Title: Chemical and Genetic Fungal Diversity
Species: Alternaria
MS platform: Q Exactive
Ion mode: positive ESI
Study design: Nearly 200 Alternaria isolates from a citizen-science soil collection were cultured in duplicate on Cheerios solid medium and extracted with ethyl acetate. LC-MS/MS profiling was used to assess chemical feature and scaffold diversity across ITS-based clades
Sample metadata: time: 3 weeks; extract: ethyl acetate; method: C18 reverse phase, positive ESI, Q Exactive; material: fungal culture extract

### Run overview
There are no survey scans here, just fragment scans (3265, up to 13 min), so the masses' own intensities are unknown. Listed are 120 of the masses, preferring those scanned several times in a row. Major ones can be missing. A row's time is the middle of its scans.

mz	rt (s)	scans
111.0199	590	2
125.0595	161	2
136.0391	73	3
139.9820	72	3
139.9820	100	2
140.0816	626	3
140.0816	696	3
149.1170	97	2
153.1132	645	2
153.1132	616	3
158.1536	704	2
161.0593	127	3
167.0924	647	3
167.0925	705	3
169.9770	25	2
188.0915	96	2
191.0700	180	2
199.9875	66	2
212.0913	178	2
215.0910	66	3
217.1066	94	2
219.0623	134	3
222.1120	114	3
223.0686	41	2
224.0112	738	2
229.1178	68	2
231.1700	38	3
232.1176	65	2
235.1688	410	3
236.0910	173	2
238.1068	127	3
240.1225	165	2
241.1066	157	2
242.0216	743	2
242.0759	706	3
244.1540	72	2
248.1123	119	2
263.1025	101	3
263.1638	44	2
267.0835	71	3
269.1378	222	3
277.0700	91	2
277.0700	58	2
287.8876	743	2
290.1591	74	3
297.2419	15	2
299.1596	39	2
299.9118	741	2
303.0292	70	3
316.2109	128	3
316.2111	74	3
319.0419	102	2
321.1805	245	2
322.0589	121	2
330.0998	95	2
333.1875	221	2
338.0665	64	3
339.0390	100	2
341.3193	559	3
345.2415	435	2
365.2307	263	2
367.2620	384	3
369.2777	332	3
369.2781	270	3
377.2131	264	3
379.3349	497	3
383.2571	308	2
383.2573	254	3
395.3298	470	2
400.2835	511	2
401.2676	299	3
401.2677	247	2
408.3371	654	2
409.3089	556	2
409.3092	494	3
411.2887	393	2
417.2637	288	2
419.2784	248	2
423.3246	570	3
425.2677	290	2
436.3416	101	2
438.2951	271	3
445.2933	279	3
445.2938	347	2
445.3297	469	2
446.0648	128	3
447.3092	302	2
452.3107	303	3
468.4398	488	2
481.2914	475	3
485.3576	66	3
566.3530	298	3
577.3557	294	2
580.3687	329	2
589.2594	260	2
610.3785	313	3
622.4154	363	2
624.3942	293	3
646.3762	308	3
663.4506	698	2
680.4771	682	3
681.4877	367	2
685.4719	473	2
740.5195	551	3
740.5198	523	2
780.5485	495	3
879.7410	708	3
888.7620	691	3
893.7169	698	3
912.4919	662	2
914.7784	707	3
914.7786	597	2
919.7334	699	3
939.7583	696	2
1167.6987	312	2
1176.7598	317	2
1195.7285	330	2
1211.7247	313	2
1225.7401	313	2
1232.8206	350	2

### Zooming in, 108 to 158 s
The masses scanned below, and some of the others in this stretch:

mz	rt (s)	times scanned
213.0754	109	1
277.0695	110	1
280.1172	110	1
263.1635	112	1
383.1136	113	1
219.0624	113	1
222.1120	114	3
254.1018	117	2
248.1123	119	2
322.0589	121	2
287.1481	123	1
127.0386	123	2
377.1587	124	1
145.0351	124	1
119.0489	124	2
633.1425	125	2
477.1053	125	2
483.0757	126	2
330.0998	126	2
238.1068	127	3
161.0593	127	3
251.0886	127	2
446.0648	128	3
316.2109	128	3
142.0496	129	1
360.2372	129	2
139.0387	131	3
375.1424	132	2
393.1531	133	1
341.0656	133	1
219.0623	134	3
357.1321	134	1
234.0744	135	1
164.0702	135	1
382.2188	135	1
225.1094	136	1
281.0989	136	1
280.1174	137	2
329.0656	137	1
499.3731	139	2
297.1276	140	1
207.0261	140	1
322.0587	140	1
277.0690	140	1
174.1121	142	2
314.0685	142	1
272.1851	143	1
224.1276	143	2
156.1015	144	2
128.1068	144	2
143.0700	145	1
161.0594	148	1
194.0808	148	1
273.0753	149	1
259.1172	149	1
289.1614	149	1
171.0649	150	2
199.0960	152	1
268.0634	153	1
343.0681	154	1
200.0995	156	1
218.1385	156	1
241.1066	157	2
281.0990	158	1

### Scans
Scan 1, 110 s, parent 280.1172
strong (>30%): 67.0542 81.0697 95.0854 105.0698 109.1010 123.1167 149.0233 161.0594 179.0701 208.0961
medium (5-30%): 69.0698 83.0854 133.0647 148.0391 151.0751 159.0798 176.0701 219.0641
Best ion formula, uncertain: C14H18NO5+. Estimated probability 0.64.
Chance of each structure for C14H17NO5 [M+H]+:
- C=C1C(O)C2(C(=O)N1OC)C(=CCC)C=CC(=O)C2O: 0.21
- other: 0.79

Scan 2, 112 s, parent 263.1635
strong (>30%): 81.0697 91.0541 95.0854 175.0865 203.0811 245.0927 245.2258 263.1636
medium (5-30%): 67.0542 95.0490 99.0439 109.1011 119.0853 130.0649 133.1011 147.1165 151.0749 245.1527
Likely formula C16H22O3 ([M+H]+, ion C16H23O3+). Estimated probability 0.81.

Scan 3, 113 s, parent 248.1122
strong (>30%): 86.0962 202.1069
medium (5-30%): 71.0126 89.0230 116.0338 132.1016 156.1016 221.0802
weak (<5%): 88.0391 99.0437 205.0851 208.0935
Likely formula C10H17NO6 ([M+H]+, ion C10H18NO6+). Estimated probability 0.96. Likely class: Carboxylic acids and derivatives.
Chance of each structure for C10H17NO6 [M+H]+:
- CCC(C)C(NC(=O)CC(O)C(=O)O)C(=O)O: 0.37
- other: 0.63

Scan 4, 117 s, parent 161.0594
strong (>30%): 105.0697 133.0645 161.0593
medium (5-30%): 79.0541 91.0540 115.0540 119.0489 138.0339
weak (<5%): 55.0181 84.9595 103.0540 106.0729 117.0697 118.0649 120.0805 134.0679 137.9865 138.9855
Composition C10H9O2+; not identified further. Estimated probability 1.00.

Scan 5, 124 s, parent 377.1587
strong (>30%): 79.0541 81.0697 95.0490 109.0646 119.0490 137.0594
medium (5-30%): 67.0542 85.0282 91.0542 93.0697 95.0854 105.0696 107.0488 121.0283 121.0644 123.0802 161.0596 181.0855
Composition C20H25O7+; not identified further. Estimated probability 0.99.

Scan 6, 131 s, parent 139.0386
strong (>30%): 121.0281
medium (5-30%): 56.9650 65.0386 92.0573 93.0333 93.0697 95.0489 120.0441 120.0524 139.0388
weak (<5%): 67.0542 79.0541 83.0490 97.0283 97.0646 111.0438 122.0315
Likely formula C7H6O3 ([M+H]+, ion C7H7O3+). Estimated probability 0.77.
Chance of each structure for C7H6O3 [M+H]+:
- 3-(furan-2-yl)prop-2-enoic acid, O=C(O)C=Cc1ccco1: 0.07
- 5-(2-oxopropylidene)furan-2-one, CC(=O)C=C1C=CC(=O)O1: 0.05
- other: 0.88

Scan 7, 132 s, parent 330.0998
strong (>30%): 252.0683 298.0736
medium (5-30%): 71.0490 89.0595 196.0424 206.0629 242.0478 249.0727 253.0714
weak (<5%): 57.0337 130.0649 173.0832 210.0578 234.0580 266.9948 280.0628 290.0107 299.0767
Likely formula C14H19NO6S ([M+H]+, ion C14H20NO6S+). Estimated probability 0.97.

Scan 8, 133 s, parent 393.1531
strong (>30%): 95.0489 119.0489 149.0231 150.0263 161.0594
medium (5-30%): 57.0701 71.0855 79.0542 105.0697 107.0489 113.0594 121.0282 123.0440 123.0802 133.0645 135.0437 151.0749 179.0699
Best ion formula, uncertain: C20H25O8+. Estimated probability 0.81.
Chance of each structure:
- Vermiculine, CC(=O)CC1CCC(=O)C=CC(=O)OC(CC(C)=O)CCC(=O)C=CC(=O)O1 as [M+H]+: 0.19
- Diplopyrone, CC(O)C1C=CC2OC(=O)C=CC2O1 as [2M+H]+: 0.10
- Diplobifuranylone D, CC(O)C1C=CC(C2C=CC(=O)O2)O1 as [2M+H]+: 0.03
- other: 0.68

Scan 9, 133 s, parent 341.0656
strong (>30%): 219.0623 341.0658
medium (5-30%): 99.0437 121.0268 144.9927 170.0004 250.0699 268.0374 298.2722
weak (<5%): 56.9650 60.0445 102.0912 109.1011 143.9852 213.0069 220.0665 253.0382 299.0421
Likely formula C13H18O7S ([M+Na]+, ion C13H18NaO7S+). Estimated probability 0.92.

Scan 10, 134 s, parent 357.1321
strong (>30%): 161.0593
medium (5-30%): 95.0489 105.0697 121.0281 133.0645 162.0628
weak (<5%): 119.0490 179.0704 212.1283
Composition C20H21O6+; not identified further. Estimated probability 1.00.

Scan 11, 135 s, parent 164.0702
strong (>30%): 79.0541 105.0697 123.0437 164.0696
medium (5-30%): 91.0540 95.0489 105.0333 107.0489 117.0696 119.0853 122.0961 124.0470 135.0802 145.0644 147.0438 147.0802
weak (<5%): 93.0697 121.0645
Composition C9H10NO2+; not identified further. Estimated probability 0.97.

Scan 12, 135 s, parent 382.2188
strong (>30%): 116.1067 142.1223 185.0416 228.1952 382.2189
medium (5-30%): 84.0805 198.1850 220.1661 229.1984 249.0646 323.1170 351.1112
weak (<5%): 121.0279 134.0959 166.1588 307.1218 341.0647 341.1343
Likely formula C18H33NO6 ([M+Na]+, ion C18H33NNaO6+). Another ion of the same compound would help confirm this. Estimated probability 0.88.

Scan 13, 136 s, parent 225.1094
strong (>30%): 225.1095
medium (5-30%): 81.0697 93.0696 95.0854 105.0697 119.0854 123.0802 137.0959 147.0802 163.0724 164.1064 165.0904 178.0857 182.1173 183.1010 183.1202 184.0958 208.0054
Best ion formula, uncertain: C10H18NaO4+. Estimated probability 0.59.

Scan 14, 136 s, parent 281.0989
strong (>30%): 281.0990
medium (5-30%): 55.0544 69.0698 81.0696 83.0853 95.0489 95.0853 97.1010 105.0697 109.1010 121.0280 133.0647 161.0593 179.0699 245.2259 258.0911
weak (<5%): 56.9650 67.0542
Likely formula C12H18O6 ([M+Na]+, ion C12H18NaO6+). Estimated probability 0.73.

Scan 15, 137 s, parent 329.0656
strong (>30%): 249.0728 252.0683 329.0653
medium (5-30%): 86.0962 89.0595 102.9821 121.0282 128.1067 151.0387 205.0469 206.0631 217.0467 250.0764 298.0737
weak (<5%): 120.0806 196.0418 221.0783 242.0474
Low-mass fragments fit 128.1067 C7H14NO+, 89.0595 C4H9O2+, 86.0962 C5H12N+.

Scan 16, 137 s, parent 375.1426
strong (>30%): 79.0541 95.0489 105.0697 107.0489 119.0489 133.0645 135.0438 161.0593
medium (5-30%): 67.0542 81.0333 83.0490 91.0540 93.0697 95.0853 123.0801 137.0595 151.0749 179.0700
Best ion formula, uncertain: C20H23O7+. Estimated probability 0.81.

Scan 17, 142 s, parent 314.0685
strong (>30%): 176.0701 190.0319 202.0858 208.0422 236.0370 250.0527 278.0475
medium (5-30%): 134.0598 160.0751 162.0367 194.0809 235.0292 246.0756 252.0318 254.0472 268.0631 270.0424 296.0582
Likely formula C13H15NO6S ([M+H]+, ion C13H16NO6S+). Estimated probability 0.83.

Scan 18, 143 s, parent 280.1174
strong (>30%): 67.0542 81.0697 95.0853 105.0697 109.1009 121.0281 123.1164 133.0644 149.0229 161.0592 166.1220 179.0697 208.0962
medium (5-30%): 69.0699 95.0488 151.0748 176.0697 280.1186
Likely formula C14H17NO5 ([M+H]+, ion C14H18NO5+). Estimated probability 0.74.
Chance of each structure for C14H17NO5 [M+H]+:
- C=C1C(O)C2(C(=O)N1OC)C(=CCC)C=CC(=O)C2O: 0.43
- CCC=C1C=CC(=O)C(O)C12C(=O)N(OC)C1(C)OC21: 0.07
- other: 0.50

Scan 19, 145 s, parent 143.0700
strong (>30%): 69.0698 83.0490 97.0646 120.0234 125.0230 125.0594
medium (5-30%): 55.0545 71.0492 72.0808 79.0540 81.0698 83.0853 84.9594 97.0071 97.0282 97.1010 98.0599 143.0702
Composition C7H11O3+; not identified further. Estimated probability 0.99.

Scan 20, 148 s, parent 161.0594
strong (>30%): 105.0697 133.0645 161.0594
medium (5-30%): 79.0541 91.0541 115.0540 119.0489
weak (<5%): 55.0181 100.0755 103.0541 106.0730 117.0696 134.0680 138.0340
Composition C10H9O2+; not identified further. Estimated probability 1.00.

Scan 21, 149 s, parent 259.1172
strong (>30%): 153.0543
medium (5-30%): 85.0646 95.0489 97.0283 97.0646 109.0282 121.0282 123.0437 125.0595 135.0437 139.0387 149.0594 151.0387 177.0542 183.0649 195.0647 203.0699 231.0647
Likely formula C12H18O6 ([M+H]+, ion C12H19O6+). Estimated probability 0.94.
Chance of each structure for C12H18O6 [M+H]+:
- COC(=O)C1=COC(C)C2C1C(O)C(O)C2(C)O: 0.08
- COC(=O)C1=COC(O)C2C(C)OC(OC)CC12 (in silico): 0.06
- Murranolide A, COC(CC1(OC)C=CC(=O)O1)C1OC1C(C)O: 0.04
- other: 0.82

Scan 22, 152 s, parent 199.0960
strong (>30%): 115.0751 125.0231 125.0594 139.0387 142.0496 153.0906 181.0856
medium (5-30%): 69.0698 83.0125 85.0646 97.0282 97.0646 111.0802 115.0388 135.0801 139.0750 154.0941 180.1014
Likely formula C10H14O4 ([M+H]+, ion C10H15O4+). Estimated probability 0.96.

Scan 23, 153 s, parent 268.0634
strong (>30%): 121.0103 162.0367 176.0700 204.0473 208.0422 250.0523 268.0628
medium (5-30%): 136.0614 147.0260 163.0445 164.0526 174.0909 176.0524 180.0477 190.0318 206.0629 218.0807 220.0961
Composition C12H14NO4S+; not identified further. Estimated probability 0.97.

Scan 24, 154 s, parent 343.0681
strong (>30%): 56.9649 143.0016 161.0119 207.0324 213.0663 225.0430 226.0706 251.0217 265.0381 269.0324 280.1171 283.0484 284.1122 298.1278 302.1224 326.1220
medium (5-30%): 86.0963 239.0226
Likely metal adduct ion. A better scan would help confirm this. Estimated probability 0.61.

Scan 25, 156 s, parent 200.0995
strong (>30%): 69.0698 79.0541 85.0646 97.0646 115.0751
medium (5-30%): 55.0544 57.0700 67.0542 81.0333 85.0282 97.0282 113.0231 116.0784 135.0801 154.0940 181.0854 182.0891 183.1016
Likely formula C10H14O4 ([M+H]+, ion C10H15O4+). What was isolated is the M+1 isotope of that ion. Estimated probability 0.89.

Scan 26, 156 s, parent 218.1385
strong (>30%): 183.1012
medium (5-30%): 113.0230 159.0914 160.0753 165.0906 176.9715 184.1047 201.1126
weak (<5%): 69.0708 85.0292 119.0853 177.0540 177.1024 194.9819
Likely formula C10H16O4 ([M+NH4]+, ion C10H20NO4+). Estimated probability 0.99.

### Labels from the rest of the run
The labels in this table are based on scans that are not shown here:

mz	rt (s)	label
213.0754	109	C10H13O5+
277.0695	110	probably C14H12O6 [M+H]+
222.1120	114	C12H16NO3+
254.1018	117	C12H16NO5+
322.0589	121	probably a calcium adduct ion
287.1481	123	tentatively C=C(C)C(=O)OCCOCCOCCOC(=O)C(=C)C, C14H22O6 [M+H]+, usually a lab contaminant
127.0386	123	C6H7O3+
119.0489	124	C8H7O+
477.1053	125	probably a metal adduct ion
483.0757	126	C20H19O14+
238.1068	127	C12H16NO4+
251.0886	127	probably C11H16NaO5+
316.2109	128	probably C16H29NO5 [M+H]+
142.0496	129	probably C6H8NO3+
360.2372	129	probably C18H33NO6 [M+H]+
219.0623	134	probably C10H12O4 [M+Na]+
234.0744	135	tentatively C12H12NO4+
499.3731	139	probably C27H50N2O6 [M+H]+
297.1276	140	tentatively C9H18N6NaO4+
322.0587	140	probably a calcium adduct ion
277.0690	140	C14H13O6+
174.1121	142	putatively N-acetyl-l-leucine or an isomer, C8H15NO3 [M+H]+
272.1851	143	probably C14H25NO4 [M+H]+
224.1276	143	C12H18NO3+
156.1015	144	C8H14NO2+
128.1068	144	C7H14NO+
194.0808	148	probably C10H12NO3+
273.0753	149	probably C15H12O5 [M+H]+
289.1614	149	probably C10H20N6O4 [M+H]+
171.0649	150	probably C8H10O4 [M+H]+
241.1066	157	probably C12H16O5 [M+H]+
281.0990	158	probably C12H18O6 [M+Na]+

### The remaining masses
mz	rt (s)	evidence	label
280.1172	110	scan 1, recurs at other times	tentatively C14H18NO5+ (perhaps background, or a peak's tail)
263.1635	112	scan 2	probably C16H22O3 [M+H]+
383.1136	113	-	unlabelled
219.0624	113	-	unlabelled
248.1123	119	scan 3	probably C10H17NO6 [M+H]+
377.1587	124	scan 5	C20H25O7+
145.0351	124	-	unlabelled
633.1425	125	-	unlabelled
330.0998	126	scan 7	probably C14H19NO6S [M+H]+
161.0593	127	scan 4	C10H9O2+
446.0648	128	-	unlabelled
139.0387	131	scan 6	probably C7H6O3 [M+H]+
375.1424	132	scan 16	tentatively C20H23O7+
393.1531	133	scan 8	tentatively C20H25O8+
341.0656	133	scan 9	probably C13H18O7S [M+Na]+
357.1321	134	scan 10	C20H21O6+
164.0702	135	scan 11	C9H10NO2+
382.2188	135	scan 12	probably C18H33NO6 [M+Na]+
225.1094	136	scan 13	tentatively C10H18NaO4+
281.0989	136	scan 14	probably C12H18O6 [M+Na]+
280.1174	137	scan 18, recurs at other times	probably C14H17NO5 [M+H]+ (perhaps background, or a peak's tail)
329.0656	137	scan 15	unlabelled
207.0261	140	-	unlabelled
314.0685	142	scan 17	probably C13H15NO6S [M+H]+
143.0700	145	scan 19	C7H11O3+
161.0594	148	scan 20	C10H9O2+
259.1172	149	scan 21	probably C12H18O6 [M+H]+
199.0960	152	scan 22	probably C10H14O4 [M+H]+
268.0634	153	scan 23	C12H14NO4S+
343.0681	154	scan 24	probably a metal adduct ion
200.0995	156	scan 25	perhaps an isotope peak of C10H15O4+
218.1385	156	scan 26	probably C10H16O4 [M+NH4]+